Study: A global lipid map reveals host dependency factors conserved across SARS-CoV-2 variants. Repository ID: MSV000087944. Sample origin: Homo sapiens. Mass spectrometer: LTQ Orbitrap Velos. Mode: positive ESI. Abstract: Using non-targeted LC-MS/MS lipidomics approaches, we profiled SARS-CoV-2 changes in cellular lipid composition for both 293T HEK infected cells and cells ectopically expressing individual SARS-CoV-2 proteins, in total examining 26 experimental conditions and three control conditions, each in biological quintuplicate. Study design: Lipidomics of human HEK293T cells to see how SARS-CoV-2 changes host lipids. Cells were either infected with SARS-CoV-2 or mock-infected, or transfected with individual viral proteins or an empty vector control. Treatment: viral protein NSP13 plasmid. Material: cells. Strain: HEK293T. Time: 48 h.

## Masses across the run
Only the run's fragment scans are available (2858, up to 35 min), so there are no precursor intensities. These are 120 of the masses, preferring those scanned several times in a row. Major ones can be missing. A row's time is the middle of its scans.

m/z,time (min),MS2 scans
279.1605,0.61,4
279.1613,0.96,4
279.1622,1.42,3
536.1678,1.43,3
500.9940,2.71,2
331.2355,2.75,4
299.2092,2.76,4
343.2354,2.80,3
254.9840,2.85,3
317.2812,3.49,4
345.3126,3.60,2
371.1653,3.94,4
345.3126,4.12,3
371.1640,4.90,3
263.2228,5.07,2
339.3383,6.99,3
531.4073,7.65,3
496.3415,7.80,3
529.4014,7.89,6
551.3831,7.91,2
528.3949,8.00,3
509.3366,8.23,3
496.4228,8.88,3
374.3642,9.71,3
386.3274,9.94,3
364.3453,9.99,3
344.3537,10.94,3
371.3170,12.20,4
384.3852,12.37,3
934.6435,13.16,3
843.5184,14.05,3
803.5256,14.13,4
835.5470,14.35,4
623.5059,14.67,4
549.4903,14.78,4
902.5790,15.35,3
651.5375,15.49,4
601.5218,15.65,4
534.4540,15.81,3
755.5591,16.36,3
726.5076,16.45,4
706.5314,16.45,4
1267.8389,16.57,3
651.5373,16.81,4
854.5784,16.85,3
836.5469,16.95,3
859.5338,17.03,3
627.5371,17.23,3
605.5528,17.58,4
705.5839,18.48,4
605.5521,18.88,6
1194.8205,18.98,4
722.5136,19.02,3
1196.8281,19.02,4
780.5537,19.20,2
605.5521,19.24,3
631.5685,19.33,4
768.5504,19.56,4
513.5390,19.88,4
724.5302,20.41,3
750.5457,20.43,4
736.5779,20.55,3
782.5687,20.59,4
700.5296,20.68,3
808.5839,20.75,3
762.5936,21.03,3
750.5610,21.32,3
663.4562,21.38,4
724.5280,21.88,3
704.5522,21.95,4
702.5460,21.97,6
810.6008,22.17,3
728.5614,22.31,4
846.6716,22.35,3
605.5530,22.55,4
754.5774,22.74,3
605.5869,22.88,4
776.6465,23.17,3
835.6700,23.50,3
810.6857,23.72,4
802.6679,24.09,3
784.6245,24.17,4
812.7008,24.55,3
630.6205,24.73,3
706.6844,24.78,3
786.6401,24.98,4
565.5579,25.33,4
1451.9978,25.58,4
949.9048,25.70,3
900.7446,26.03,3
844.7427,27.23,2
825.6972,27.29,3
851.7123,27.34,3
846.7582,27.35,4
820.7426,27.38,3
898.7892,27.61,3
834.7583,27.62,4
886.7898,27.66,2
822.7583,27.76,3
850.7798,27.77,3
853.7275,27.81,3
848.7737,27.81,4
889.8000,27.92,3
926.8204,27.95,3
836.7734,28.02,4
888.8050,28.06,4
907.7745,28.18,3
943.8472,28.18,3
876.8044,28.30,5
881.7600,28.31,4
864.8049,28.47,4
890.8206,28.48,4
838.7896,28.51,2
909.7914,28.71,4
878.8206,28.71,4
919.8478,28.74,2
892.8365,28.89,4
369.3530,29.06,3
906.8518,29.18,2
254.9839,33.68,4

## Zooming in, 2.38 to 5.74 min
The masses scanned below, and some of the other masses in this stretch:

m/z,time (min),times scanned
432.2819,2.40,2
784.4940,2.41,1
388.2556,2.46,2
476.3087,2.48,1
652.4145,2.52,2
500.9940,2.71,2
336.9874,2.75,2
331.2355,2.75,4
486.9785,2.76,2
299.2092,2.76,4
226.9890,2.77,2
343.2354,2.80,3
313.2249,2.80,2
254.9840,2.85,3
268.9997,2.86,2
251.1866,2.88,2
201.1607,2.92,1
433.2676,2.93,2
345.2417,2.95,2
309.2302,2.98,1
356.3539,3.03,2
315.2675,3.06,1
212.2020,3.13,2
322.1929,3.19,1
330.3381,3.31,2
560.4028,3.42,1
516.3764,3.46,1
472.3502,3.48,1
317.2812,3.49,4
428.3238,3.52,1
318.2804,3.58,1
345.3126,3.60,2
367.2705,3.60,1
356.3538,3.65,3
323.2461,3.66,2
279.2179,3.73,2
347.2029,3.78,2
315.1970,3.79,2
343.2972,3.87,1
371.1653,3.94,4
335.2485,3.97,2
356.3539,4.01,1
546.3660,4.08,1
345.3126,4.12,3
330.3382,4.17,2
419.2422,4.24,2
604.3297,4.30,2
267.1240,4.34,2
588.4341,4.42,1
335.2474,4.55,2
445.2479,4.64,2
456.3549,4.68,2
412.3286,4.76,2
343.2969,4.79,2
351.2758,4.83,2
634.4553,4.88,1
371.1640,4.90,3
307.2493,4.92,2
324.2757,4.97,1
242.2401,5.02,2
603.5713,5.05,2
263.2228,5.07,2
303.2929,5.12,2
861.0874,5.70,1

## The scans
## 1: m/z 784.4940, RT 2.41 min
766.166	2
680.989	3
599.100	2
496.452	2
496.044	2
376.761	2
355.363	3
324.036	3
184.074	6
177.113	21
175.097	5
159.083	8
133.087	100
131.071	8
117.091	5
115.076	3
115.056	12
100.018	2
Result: Tentatively HO-PEG17-OH, OCCOCCOCCOCCOCCOCCOCCOCCOCCOCCOCCOCCOCCOCCOCCOCCOCCO (C34H70O18, [M+NH4]+). Class: Organooxygen compounds.
Fragment ions: m/z 117.091 C6H13O2+; m/z 131.071 C6H11O3+; m/z 133.087 C6H13O3+; m/z 175.097 C8H15O4+; m/z 177.113 C8H17O4+
Possible structures for C34H70O18 [M+NH4]+ (probability): HO-PEG17-OH, OCCOCCOCCOCCOCCOCCOCCOCCOCCOCCOCCOCCOCCOCCOCCOCCOCCO (54%); other (46%)

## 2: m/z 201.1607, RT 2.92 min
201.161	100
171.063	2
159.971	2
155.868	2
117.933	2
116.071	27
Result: Ion C10H21N2O2+, likely [M+H]+ of C10H20N2O2; structure open.
Fragment ions: m/z 116.071 C5H10NO2+ (loss of C5H11N); m/z 201.161 C10H21N2O2+ (precursor)
Possible structures for C10H20N2O2 [M+H]+ (probability): methyl 2-amino-4-piperidin-1-ylbutanoate, COC(=O)C(N)CCN1CCCCC1 (28%); other (72%)

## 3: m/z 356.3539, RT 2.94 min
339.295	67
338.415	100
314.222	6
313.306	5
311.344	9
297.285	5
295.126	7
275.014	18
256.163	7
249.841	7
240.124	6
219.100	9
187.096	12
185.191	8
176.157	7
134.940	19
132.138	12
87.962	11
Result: Ion formula probably C22H46NO2+. Much of the strong signal is not assigned to this ion.

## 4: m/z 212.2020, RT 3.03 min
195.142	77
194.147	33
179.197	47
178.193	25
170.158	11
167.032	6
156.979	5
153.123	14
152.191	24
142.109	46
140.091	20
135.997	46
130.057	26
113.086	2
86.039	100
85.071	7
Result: Ion formula probably C13H26NO+. This scan alone may not settle the call. Much of the strong signal is not assigned to this ion.

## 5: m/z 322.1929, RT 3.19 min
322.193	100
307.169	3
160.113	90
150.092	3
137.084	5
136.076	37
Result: Ion formula C20H24N3O+; adduct and structure open.
Fragment ions: m/z 136.076 C8H10NO+; m/z 160.113 C11H14N+; m/z 322.193 C20H24N3O+ (precursor)

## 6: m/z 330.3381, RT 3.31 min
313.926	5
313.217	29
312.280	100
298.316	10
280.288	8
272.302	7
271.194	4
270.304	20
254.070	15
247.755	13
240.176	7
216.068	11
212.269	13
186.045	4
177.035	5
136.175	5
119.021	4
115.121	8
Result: Ion formula probably C20H44NO2+. Much of the strong signal is not assigned to this ion.

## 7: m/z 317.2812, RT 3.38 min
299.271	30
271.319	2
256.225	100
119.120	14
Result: Ion formula probably C17H37N2O3+. This ion alone may not settle the call.

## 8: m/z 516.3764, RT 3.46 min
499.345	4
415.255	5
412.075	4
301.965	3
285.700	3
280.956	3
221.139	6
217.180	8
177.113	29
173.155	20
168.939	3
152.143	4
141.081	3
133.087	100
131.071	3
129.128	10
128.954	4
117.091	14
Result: Tentatively CCCCCCOCCOCCOCCOCCOCCOCCOCCOCCOCCO (C24H50O10, [M+NH4]+). Class: Organooxygen compounds.
Fragment ions: m/z 117.091 C6H13O2+; m/z 129.128 C8H17O+; m/z 133.087 C6H13O3+; m/z 173.155 C10H21O2+; m/z 177.113 C8H17O4+; m/z 217.180 C12H25O3+; m/z 221.139 C10H21O5+; m/z 415.255 C18H39O10+
Possible structures for C24H50O10 [M+NH4]+ (probability): CCCCCCOCCOCCOCCOCCOCCOCCOCCOCCOCCO (61%); CCC(C)CCOCCOCCOCCOCCOCCOCCOCCOCCOCCO (in silico) (3%); other (36%)

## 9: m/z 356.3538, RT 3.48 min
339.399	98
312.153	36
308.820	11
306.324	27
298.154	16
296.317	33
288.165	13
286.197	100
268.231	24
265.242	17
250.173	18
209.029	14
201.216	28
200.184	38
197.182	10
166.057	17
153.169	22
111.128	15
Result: Ion formula probably C22H46NO2+. Much of the strong signal is not assigned to this ion.

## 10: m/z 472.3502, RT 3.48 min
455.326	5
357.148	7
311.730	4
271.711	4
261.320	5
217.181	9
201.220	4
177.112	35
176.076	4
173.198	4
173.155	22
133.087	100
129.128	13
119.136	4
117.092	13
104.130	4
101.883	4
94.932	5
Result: Tentatively CCCCCCOCCOCCOCCOCCOCCOCCOCCOCCO (C22H46O9, [M+NH4]+). Class: Organooxygen compounds.
Fragment ions: m/z 117.092 C6H13O2+; m/z 129.128 C8H17O+; m/z 133.087 C6H13O3+; m/z 173.155 C10H21O2+; m/z 177.112 C8H17O4+; m/z 217.181 C12H25O3+
Possible structures for C22H46O9 [M+NH4]+ (probability): CCCCCCOCCOCCOCCOCCOCCOCCOCCOCCO (63%); CCC(C)CCOCCOCCOCCOCCOCCOCCOCCOCCO (8%); other (29%)

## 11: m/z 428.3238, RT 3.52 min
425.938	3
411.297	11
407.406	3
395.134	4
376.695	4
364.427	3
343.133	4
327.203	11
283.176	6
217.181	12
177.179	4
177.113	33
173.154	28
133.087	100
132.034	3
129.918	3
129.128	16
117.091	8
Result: Tentatively CCCCCCOCCOCCOCCOCCOCCOCCOCCO (C20H42O8, [M+NH4]+). Class: Organooxygen compounds.
Fragment ions: m/z 117.091 C6H13O2+; m/z 129.128 C8H17O+; m/z 133.087 C6H13O3+; m/z 173.154 C10H21O2+; m/z 177.113 C8H17O4+; m/z 217.181 C12H25O3+; m/z 283.176 C12H27O7+; m/z 327.203 C14H31O8+; m/z 411.297 C20H43O8+ (loss of NH3)
Possible structures for C20H42O8 [M+NH4]+ (probability): CCCCCCOCCOCCOCCOCCOCCOCCOCCO (51%); CCC(C)CCOCCOCCOCCOCCOCCOCCOCCO (10%); CC(C)(C)CCOCCOCCOCCOCCOCCOCCOCCO (6%); CCCC(C)COCCOCCOCCOCCOCCOCCOCCO (3%); other (30%)

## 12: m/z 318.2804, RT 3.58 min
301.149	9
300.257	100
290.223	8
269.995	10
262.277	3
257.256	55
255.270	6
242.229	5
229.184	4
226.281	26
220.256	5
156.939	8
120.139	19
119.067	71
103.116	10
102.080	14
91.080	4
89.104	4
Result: Ion formula C21H36NO+; adduct and structure open. Much of the strong signal is not assigned to this ion.

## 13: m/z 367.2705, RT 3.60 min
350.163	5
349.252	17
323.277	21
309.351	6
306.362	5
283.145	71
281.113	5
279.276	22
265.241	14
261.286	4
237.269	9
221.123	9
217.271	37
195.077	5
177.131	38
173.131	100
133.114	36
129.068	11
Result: Ion formula C18H39O7+; adduct and structure open. This scan alone may not settle the call. Much of the strong signal is not assigned to this ion.

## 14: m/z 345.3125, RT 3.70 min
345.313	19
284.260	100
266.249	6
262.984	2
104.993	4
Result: Ion formula probably C19H41N2O3+.
Fragment ions: m/z 266.249 C17H32NO+; m/z 284.260 C17H34NO2+ (loss of C2H7NO); m/z 345.313 C19H41N2O3+ (precursor)
Possible structures for C19H40N2O3 [M+H]+ (probability): C[N+](C)([O-])CCCNC(=O)CCCCCCCCCCCCCO (in silico) (13%); other (87%)

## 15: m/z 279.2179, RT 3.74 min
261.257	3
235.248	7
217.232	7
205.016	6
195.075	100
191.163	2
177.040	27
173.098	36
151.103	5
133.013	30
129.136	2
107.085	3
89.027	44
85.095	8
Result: Ion formula C14H31O5+; adduct and structure open. This scan alone may not settle the call. Much of the strong signal is not assigned to this ion.

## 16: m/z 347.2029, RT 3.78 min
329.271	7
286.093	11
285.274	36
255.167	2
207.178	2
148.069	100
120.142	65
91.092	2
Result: Ion formula probably C17H27N6S+. This scan alone may not settle the call. Much of the strong signal is not assigned to this ion.

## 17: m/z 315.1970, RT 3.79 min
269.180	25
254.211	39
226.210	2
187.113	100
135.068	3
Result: Ion formula probably C20H27O3+.
Fragment ions: m/z 187.113 C13H15O+
Possible structures for C20H26O3 [M+H]+ (probability): CC(C)c1ccc2c(c1)C(=O)CC1C(C)(C(=O)O)CCCC21C (12%); other (88%)

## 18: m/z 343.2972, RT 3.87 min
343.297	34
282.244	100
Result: Ion formula probably C19H39N2O3+.
Fragment ions: m/z 282.244 C17H32NO2+ (loss of C2H7NO); m/z 343.297 C19H39N2O3+ (precursor)

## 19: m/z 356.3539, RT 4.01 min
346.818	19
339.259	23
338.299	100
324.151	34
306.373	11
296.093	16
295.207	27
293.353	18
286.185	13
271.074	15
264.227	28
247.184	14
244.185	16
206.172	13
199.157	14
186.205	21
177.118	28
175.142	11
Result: Ion formula probably C22H46NO2+. Much of the strong signal is not assigned to this ion.

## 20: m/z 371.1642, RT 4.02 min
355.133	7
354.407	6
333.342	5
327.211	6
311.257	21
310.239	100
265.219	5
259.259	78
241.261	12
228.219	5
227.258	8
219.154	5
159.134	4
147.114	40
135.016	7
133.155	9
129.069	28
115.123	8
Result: Fragments with one fitting formula: 147.114 C6H15N2O2+, 115.123 C6H15N2+. Formula: undetermined. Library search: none.

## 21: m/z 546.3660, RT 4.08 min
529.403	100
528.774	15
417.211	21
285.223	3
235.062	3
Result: Ion formula C28H52NO9+; adduct and structure open. This scan alone may not settle the call. Much of the strong signal is not assigned to this ion.

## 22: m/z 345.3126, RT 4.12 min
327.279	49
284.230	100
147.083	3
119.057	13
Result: Ion formula probably C19H41N2O3+. This scan alone may not settle the call. Much of the strong signal is not assigned to this ion.

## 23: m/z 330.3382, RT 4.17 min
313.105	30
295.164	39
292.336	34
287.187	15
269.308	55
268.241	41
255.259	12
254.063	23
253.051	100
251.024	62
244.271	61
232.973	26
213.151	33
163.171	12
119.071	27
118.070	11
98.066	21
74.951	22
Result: Ion formula probably C20H44NO2+. Much of the strong signal is not assigned to this ion.

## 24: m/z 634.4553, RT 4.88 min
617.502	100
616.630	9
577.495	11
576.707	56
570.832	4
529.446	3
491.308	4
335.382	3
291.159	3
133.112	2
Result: Ion formula C33H64NO10+; adduct and structure open. This scan alone may not settle the call. Much of the strong signal is not assigned to this ion.

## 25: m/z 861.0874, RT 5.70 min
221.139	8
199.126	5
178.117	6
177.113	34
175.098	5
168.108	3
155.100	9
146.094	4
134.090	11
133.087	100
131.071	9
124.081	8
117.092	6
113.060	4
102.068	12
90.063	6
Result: Fragments with one fitting formula: 133.087 C6H13O3+, 131.071 C6H11O3+, 117.092 C6H13O2+. Commonly read as 133.087 (polyethylene glycol unit), though other structures fit. Formula: undetermined. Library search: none.

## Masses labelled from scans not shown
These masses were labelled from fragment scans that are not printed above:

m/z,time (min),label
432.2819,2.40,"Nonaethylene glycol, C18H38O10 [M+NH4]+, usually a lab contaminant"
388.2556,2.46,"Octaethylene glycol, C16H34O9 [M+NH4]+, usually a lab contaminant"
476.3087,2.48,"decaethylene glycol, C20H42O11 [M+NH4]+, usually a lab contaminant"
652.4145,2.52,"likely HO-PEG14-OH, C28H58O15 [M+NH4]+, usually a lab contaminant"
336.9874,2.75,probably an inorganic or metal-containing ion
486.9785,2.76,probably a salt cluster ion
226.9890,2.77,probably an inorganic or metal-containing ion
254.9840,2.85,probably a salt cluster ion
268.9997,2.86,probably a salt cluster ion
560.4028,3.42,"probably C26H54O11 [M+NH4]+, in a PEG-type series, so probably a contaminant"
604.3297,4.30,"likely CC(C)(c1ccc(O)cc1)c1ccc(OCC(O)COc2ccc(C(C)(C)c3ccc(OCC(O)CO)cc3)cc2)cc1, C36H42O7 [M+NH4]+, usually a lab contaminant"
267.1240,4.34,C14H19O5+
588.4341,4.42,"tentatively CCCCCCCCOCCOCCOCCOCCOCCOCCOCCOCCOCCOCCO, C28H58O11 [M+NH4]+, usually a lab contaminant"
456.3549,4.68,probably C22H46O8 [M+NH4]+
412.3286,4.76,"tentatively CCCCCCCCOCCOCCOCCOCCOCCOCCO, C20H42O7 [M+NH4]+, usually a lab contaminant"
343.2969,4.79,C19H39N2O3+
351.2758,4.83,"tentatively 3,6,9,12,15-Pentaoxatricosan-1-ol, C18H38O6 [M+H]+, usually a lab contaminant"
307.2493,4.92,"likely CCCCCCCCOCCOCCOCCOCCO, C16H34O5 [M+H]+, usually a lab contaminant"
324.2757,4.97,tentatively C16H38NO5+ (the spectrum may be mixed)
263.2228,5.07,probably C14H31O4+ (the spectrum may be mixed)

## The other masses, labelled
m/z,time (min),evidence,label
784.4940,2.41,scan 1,"tentatively HO-PEG17-OH, C34H70O18 [M+NH4]+, usually a lab contaminant"
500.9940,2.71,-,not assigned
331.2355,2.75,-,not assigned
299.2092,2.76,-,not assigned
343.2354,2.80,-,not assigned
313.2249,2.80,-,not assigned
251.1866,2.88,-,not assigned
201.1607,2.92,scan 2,probably C10H20N2O2 [M+H]+
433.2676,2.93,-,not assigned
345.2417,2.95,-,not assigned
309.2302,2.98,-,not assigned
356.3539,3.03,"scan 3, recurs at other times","tentatively C22H46NO2+ (the spectrum may be mixed) (perhaps background, or a peak's tail)"
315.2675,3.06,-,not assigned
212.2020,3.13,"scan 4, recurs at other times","tentatively C13H26NO+ (the spectrum may be mixed) (perhaps background, or a peak's tail)"
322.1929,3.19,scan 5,C20H24N3O+
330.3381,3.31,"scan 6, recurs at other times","tentatively C20H44NO2+ (the spectrum may be mixed) (perhaps background, or a peak's tail)"
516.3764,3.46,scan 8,"tentatively CCCCCCOCCOCCOCCOCCOCCOCCOCCOCCOCCO, C24H50O10 [M+NH4]+, usually a lab contaminant"
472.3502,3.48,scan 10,"tentatively CCCCCCOCCOCCOCCOCCOCCOCCOCCOCCO, C22H46O9 [M+NH4]+, usually a lab contaminant"
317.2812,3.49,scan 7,tentatively C17H37N2O3+
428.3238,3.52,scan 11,"tentatively CCCCCCOCCOCCOCCOCCOCCOCCOCCO, C20H42O8 [M+NH4]+, usually a lab contaminant"
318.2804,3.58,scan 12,probably C21H36NO+ (the spectrum may be mixed)
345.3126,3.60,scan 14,tentatively C19H41N2O3+
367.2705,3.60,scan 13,probably C18H39O7+ (the spectrum may be mixed)
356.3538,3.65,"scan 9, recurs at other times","tentatively C22H46NO2+ (the spectrum may be mixed) (perhaps background, or a peak's tail)"
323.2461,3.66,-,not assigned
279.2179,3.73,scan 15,probably C14H31O5+ (the spectrum may be mixed)
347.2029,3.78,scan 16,tentatively C17H27N6S+ (the spectrum may be mixed)
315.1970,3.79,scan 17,tentatively C20H27O3+
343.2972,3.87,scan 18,tentatively C19H39N2O3+
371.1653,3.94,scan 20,not assigned
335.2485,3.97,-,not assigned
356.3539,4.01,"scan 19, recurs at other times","tentatively C22H46NO2+ (the spectrum may be mixed) (perhaps background, or a peak's tail)"
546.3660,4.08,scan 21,probably C28H52NO9+ (the spectrum may be mixed)
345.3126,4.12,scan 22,tentatively C19H41N2O3+ (the spectrum may be mixed)
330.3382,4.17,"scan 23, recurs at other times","tentatively C20H44NO2+ (the spectrum may be mixed) (perhaps background, or a peak's tail)"
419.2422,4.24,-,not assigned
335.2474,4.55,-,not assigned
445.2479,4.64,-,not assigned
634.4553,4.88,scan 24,probably C33H64NO10+ (the spectrum may be mixed)
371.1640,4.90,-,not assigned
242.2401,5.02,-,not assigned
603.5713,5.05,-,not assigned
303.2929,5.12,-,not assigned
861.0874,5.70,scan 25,not assigned